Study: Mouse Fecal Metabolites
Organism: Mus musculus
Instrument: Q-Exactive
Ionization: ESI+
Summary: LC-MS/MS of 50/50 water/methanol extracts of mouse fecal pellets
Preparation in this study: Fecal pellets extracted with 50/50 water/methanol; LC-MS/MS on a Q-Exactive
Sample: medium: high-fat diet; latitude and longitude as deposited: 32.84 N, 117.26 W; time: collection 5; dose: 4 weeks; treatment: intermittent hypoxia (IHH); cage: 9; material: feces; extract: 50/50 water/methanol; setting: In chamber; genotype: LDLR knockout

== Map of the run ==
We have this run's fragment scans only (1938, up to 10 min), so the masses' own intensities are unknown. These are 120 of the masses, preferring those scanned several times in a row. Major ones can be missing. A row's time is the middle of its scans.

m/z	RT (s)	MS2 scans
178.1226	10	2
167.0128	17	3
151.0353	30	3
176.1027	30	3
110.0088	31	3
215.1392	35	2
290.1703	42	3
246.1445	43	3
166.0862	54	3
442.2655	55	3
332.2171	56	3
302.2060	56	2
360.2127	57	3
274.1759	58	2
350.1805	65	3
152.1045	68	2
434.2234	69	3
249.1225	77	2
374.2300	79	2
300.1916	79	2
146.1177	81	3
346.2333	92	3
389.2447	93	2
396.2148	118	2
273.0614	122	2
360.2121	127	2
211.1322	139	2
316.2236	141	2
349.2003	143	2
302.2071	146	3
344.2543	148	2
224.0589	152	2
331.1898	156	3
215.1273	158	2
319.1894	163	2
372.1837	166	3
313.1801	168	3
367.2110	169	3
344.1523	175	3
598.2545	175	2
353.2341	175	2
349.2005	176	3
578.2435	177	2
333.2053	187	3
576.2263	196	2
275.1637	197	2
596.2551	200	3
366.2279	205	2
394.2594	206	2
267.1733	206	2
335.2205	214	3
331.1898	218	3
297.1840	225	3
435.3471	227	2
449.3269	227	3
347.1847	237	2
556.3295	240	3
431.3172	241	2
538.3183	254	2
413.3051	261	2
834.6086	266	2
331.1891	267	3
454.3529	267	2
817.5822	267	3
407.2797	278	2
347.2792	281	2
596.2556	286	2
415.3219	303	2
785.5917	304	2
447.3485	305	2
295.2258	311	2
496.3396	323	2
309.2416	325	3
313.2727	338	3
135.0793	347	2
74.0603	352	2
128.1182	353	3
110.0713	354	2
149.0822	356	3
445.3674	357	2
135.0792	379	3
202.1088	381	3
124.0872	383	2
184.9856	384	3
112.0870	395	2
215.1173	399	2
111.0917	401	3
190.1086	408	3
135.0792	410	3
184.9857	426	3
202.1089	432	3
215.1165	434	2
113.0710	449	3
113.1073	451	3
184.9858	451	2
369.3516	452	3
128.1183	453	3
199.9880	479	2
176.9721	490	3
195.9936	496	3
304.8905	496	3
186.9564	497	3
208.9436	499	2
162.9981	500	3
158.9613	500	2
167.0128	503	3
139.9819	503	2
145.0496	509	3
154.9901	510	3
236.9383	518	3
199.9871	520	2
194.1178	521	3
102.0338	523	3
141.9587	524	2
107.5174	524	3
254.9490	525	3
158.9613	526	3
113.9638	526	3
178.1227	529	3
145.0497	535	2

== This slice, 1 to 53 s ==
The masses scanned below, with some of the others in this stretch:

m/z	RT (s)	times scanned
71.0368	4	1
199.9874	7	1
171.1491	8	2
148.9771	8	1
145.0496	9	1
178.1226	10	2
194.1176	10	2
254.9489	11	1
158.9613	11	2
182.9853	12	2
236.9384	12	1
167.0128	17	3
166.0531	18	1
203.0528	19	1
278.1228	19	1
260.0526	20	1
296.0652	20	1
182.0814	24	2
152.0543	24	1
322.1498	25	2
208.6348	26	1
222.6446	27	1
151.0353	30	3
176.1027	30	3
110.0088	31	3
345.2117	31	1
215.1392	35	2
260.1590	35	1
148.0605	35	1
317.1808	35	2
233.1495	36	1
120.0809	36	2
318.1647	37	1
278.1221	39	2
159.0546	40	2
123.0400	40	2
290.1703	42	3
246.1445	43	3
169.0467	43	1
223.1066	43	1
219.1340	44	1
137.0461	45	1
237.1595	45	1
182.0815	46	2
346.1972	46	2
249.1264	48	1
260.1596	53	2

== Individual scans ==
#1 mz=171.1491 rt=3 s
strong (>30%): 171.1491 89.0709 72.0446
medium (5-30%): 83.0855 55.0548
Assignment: Ion C9H19N2O+, likely [M+H]+ of C9H18N2O; structure open.
Chance of each structure for C9H18N2O [M+H]+:
3-Cyclohexyl-1,1-dimethylurea, CN(C)C(=O)NC1CCCCC1, p=0.14
not listed, p=0.86
Annotated peaks:
55.0548 = C4H7+
72.0446 = C3H6NO+ (C6H13N lost)
83.0855 = C6H11+ (C3H8N2O lost)
89.0709 = C3H9N2O+ (C6H10 lost)
171.1491 = precursor

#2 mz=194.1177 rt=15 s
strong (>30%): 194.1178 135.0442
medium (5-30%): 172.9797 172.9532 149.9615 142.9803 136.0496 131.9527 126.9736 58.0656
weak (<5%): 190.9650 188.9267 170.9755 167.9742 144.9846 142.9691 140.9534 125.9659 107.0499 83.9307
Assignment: Ion formula probably C11H16NO2+.
Chance of each structure for C11H16NO2 [M]+:
(3-carboxyphenyl)methyl-trimethylazanium, C[N+](C)(C)Cc1cccc(C(=O)O)c1, p=0.30
(4-carboxyphenyl)methyl-trimethylazanium, C[N+](C)(C)Cc1ccc(C(=O)O)cc1, p=0.05
not listed, p=0.65
Annotated peaks:
58.0656 = C3H8N+
107.0499 = C7H7O+ (C4H9NO lost)
135.0442 = C8H7O2+ (C3H9N lost)
194.1178 = precursor

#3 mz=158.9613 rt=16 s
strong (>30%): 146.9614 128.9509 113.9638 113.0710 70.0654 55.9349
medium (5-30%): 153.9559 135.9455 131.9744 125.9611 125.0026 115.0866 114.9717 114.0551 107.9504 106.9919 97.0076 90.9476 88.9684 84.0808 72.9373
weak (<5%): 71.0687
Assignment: Reads as salt cluster ion.

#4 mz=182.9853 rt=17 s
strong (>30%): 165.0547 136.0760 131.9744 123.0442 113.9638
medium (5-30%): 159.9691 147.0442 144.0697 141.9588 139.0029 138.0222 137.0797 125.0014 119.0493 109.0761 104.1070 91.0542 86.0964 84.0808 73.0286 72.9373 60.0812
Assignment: Probably not a sample metabolite as such: iron adduct ion, FeC5H7N2O2+.

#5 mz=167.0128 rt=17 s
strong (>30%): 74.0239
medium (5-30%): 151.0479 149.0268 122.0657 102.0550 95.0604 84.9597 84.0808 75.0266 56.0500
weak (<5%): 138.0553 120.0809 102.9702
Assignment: Reads as inorganic or metal-containing ion. A better scan would help confirm this.

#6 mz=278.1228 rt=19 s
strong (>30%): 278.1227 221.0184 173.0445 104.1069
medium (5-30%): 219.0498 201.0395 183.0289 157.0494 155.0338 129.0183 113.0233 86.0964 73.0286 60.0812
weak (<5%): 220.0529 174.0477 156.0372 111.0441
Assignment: The ion is C11H20NO7+.
Annotated peaks:
60.0812 = C3H10N+
73.0286 = C3H5O2+
86.0964 = C5H12N+
104.1069 = C5H14NO+
111.0441 = C6H7O2+
113.0233 = C5H5O3+
129.0183 = C5H5O4+
157.0494 = C7H9O4+
173.0445 = C7H9O5+
183.0289 = C8H7O5+
201.0395 = C8H9O6+
219.0498 = C8H11O7+ (C3H9N lost)
278.1227 = precursor

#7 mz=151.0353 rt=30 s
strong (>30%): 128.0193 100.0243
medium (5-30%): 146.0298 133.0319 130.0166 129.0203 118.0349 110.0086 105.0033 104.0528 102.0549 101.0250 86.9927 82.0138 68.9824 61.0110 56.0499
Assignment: Probably not a sample metabolite as such: magnesium adduct ion, MgC5H7N2O2+. A better scan would help confirm this.

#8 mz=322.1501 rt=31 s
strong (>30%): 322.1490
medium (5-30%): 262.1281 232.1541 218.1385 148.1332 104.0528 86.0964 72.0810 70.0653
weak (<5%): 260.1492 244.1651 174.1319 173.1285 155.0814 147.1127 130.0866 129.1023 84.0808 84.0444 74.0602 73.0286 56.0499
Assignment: Ion formula probably C13H24NO8+.
Annotated peaks:
56.0499 = C3H6N+
70.0653 = C4H8N+
72.0810 = C4H10N+
73.0286 = C3H5O2+
74.0602 = C3H8NO+
84.0444 = C4H6NO+
84.0808 = C5H10N+
86.0964 = C5H12N+
130.0866 = C6H12NO2+
148.1332 = C7H18NO2+
218.1385 = C10H20NO4+
232.1541 = C11H22NO4+ (C2H2O4 lost)
260.1492 = C12H22NO5+ (CH2O3 lost)
262.1281 = C11H20NO6+ (C2H4O2 lost)
322.1490 = precursor

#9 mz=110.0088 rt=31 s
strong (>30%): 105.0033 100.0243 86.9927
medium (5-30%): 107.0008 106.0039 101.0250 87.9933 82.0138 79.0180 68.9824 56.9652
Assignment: Probably not a sample metabolite as such: magnesium adduct ion, MgC3H4NO2+.

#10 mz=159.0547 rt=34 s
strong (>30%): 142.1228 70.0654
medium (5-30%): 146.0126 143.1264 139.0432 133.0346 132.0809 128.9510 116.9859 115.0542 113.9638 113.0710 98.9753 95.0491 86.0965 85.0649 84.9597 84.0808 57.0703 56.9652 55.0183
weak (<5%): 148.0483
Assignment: Small ions: 115.0542 C9H7+, 84.0808 C5H10N+, 55.0183 C3H3O+.

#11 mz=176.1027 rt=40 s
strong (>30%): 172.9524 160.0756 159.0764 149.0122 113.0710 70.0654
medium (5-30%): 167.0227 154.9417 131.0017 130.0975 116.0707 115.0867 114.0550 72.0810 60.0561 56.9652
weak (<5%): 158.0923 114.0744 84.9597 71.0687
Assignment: [M+H]+ of C6H13N3O3, probably Citrulline, NC(=O)NCCCC(N)C(=O)O.
Chance of each structure for C6H13N3O3 [M+H]+:
Citrulline, NC(=O)NCCCC(N)C(=O)O, p=0.86
not listed, p=0.14
Annotated peaks:
70.0654 = C4H8N+
72.0810 = C4H10N+
113.0710 = C5H9N2O+ (CH5NO2 lost)
114.0550 = C5H8NO2+ (CH6N2O lost)
115.0867 = C5H11N2O+ (CH3NO2 lost)
116.0707 = C5H10NO2+ (CH4N2O lost)
130.0975 = C5H12N3O+ (CH2O2 lost)
158.0923 = C6H12N3O2+ (H2O lost)
159.0764 = C6H11N2O3+ (NH3 lost)

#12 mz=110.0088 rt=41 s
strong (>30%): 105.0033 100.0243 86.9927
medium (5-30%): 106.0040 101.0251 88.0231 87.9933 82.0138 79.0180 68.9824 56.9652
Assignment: Probably not a sample metabolite as such: magnesium adduct ion, MgC3H4NO2+.

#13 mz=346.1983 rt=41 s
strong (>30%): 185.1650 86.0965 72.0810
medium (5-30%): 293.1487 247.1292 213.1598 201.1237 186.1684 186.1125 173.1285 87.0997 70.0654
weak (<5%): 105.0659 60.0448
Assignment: Ion C15H28N3O6+, likely [M+H]+ of C15H27N3O6; structure open. Likely class: Polypeptides.
Chance of each structure for C15H27N3O6 [M+H]+:
Val-Leu-Asp, CC(C)CC(NC(=O)C(N)C(C)C)C(=O)NC(CC(=O)O)C(=O)O, p=0.11
Val-Ile-Asp, CCC(C)C(NC(=O)C(N)C(C)C)C(=O)NC(CC(=O)O)C(=O)O, p=0.05
Leu-Val-Asp, CC(C)CC(N)C(=O)NC(C(=O)NC(CC(=O)O)C(=O)O)C(C)C, p=0.03
not listed, p=0.81
Annotated peaks:
60.0448 = C2H6NO+
70.0654 = C4H8N+
72.0810 = C4H10N+
86.0965 = C5H12N+
105.0659 = C3H9N2O2+
173.1285 = C8H17N2O2+
185.1650 = C10H21N2O+
186.1125 = C9H16NO3+
201.1237 = C9H17N2O3+
213.1598 = C11H21N2O2+
247.1292 = C10H19N2O5+ (C5H9NO lost)
293.1487 = C15H21N2O4+ (2 H2O + NH3 lost)

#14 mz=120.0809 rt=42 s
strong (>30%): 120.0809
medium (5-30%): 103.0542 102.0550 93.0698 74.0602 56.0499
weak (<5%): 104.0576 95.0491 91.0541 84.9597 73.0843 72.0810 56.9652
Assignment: The ion is C8H10N+. A better scan would help confirm this.
Annotated peaks:
56.0499 = C3H6N+ (C5H4 lost)
91.0541 = C7H7+ (CH3N lost)
93.0698 = C7H9+ (HCN lost)
103.0542 = C8H7+ (NH3 lost)
120.0809 = precursor

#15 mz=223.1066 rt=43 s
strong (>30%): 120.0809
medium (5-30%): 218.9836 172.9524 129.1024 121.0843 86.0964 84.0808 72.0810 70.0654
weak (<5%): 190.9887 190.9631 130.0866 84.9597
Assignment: Ion C11H15N2O3+, likely [M+H]+ of C11H14N2O3; structure open. Likely class: Carboxylic acids and derivatives.
Annotated peaks:
70.0654 = C4H8N+
72.0810 = C4H10N+
84.0808 = C5H10N+
86.0964 = C5H12N+
120.0809 = C8H10N+
130.0866 = C6H12NO2+ (C5H3NO lost)

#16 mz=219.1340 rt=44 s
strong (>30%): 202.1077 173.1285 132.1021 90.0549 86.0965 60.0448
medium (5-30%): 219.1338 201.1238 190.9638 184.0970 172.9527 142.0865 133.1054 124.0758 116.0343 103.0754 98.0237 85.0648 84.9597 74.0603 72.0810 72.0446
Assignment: [M+H]+ of C9H18N2O4; a weak lead is Serylleucine, CC(C)CC(NC(=O)C(N)CO)C(=O)O or something close to it. Likely class: Carboxylic acids and derivatives.
Chance of each structure for C9H18N2O4 [M+H]+:
Serylleucine, CC(C)CC(NC(=O)C(N)CO)C(=O)O, p=0.20
Ser-Ile, CCC(C)C(NC(=O)C(N)CO)C(=O)O, p=0.19
not listed, p=0.61
Annotated peaks:
60.0448 = C2H6NO+
72.0446 = C3H6NO+
72.0810 = C4H10N+
74.0603 = C3H8NO+
85.0648 = C5H9O+
86.0965 = C5H12N+
90.0549 = C3H8NO2+
98.0237 = C4H4NO2+
103.0754 = C5H11O2+
116.0343 = C4H6NO3+
124.0758 = C7H10NO+
132.1021 = C6H14NO2+ (C3H5NO2 lost)
142.0865 = C7H12NO2+ (C2H7NO2 lost)
173.1285 = C8H17N2O2+ (CH2O2 lost)
184.0970 = C9H14NO3+ (H2O + NH3 lost)
201.1238 = C9H17N2O3+ (H2O lost)
202.1077 = C9H16NO4+ (NH3 lost)
219.1338 = precursor

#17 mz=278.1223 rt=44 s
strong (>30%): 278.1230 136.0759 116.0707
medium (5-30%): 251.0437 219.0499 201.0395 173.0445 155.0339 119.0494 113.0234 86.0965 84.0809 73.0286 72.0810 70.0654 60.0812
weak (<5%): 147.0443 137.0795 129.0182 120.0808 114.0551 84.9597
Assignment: Ion formula probably C11H20NO7+.
Annotated peaks:
60.0812 = C3H10N+
70.0654 = C4H8N+
72.0810 = C4H10N+
73.0286 = C3H5O2+
84.0809 = C5H10N+
86.0965 = C5H12N+
113.0234 = C5H5O3+
114.0551 = C5H8NO2+
116.0707 = C5H10NO2+
119.0494 = C8H7O+
120.0808 = C8H10N+
129.0182 = C5H5O4+
136.0759 = C8H10NO+
147.0443 = C9H7O2+
173.0445 = C7H9O5+
201.0395 = C8H9O6+
219.0499 = C8H11O7+ (C3H9N lost)
278.1230 = precursor

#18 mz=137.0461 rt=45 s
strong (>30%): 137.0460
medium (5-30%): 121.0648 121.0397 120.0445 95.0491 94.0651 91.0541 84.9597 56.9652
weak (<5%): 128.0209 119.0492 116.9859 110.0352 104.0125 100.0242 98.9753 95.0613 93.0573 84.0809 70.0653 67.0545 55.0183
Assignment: Ion C5H5N4O+, likely [M+H]+ of C5H4N4O; structure open.

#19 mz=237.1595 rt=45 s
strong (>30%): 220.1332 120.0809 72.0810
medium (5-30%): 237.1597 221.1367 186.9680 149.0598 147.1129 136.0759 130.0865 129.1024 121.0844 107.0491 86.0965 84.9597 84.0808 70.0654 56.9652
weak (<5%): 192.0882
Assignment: Tentatively N-(4-aminobutyl)-3-(4-hydroxyphenyl)propanimidic acid, NCCCCNC(=O)CCc1ccc(O)cc1 (C13H20N2O2, [M+H]+).
Chance of each structure for C13H20N2O2 [M+H]+:
N-(4-aminobutyl)-3-(4-hydroxyphenyl)propanimidic acid, NCCCCNC(=O)CCc1ccc(O)cc1, p=0.61
N-(4-aminobutyl)-3-(2-hydroxyphenyl)propanamide, NCCCCNC(=O)CCc1ccccc1O, p=0.05
not listed, p=0.34
Annotated peaks:
70.0654 = C4H8N+
72.0810 = C4H10N+
84.0808 = C5H10N+
86.0965 = C5H12N+
107.0491 = C7H7O+
120.0809 = C8H10N+
129.1024 = C6H13N2O+
130.0865 = C6H12NO2+
136.0759 = C8H10NO+
149.0598 = C9H9O2+ (C4H12N2 lost)
220.1332 = C13H18NO2+ (NH3 lost)
237.1597 = precursor

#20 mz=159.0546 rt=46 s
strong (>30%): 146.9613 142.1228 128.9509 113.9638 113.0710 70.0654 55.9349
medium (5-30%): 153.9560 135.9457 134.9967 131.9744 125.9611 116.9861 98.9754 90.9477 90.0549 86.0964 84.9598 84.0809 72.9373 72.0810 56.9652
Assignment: Small ions: 84.0809 C5H10N+. Commonly read as 84.0809 (lysine or pipecolate immonium), though other structures fit.

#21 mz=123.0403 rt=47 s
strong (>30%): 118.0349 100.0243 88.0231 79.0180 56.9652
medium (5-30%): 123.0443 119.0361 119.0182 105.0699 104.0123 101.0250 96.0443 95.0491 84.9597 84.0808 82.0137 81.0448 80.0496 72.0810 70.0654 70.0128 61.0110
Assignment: Probably not a sample metabolite as such: magnesium adduct ion, MgC4H7N2O+. A better scan would help confirm this.

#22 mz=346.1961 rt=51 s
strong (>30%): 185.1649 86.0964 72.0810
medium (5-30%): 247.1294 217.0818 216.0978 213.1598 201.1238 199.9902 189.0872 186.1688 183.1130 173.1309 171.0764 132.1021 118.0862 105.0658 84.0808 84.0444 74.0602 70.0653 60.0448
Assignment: Ion C15H28N3O6+, likely [M+H]+ of C15H27N3O6; structure open. Likely class: Polypeptides.
Chance of each structure for C15H27N3O6 [M+H]+:
Val-Leu-Asp, CC(C)CC(NC(=O)C(N)C(C)C)C(=O)NC(CC(=O)O)C(=O)O, p=0.11
Val-Ile-Asp, CCC(C)C(NC(=O)C(N)C(C)C)C(=O)NC(CC(=O)O)C(=O)O, p=0.05
Leu-Val-Asp, CC(C)CC(N)C(=O)NC(C(=O)NC(CC(=O)O)C(=O)O)C(C)C, p=0.03
not listed, p=0.81
Annotated peaks:
60.0448 = C2H6NO+
70.0653 = C4H8N+
72.0810 = C4H10N+
74.0602 = C3H8NO+
84.0444 = C4H6NO+
84.0808 = C5H10N+
86.0964 = C5H12N+
105.0658 = C3H9N2O2+
118.0862 = C5H12NO2+
132.1021 = C6H14NO2+
171.0764 = C7H11N2O3+
183.1130 = C9H15N2O2+
185.1649 = C10H21N2O+
189.0872 = C7H13N2O4+
201.1238 = C9H17N2O3+
213.1598 = C11H21N2O2+
216.0978 = C8H14N3O4+
217.0818 = C8H13N2O5+
247.1294 = C10H19N2O5+ (C5H9NO lost)

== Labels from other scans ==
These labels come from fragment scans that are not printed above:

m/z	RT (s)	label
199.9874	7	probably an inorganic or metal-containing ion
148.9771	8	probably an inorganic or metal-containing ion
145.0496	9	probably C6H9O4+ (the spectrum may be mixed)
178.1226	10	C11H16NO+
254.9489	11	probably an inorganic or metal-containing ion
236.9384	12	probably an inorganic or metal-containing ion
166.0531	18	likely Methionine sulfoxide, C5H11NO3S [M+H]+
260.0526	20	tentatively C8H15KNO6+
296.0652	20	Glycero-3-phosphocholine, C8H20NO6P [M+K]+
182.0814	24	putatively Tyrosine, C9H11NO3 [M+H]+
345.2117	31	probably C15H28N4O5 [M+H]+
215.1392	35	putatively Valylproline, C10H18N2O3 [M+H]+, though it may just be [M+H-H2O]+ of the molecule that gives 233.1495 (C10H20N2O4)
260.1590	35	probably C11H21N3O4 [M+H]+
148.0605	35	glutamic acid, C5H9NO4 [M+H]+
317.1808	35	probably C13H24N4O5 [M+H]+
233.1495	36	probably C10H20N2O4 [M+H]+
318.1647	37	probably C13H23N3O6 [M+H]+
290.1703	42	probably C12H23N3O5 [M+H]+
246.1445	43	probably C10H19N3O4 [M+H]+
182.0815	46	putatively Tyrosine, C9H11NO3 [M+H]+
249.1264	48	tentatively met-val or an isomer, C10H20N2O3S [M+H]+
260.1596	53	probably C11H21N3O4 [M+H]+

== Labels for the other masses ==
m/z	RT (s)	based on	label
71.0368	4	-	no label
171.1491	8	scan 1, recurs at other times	probably C9H18N2O [M+H]+ (perhaps background, or a peak's tail)
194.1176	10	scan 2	tentatively C11H16NO2+
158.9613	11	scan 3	probably a salt cluster ion
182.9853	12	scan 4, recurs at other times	probably an iron adduct ion (perhaps background, or a peak's tail)
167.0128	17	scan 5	probably an inorganic or metal-containing ion
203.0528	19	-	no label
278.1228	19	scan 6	C11H20NO7+
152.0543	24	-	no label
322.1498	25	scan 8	tentatively C13H24NO8+
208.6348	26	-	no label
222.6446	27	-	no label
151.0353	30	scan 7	probably a magnesium adduct ion
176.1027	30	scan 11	likely Citrulline, C6H13N3O3 [M+H]+
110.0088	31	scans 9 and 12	probably a magnesium adduct ion
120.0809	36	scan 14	probably C8H10N+
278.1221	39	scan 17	tentatively C11H20NO7+
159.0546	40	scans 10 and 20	no label
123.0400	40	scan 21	probably a magnesium adduct ion
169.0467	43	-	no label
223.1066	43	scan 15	probably C11H14N2O3 [M+H]+
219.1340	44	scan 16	tentatively Serylleucine or an isomer, C9H18N2O4 [M+H]+
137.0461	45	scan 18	probably C5H4N4O [M+H]+
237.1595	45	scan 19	tentatively N-(4-aminobutyl)-3-(4-hydroxyphenyl)propanimidic acid, C13H20N2O2 [M+H]+
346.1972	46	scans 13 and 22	probably C15H27N3O6 [M+H]+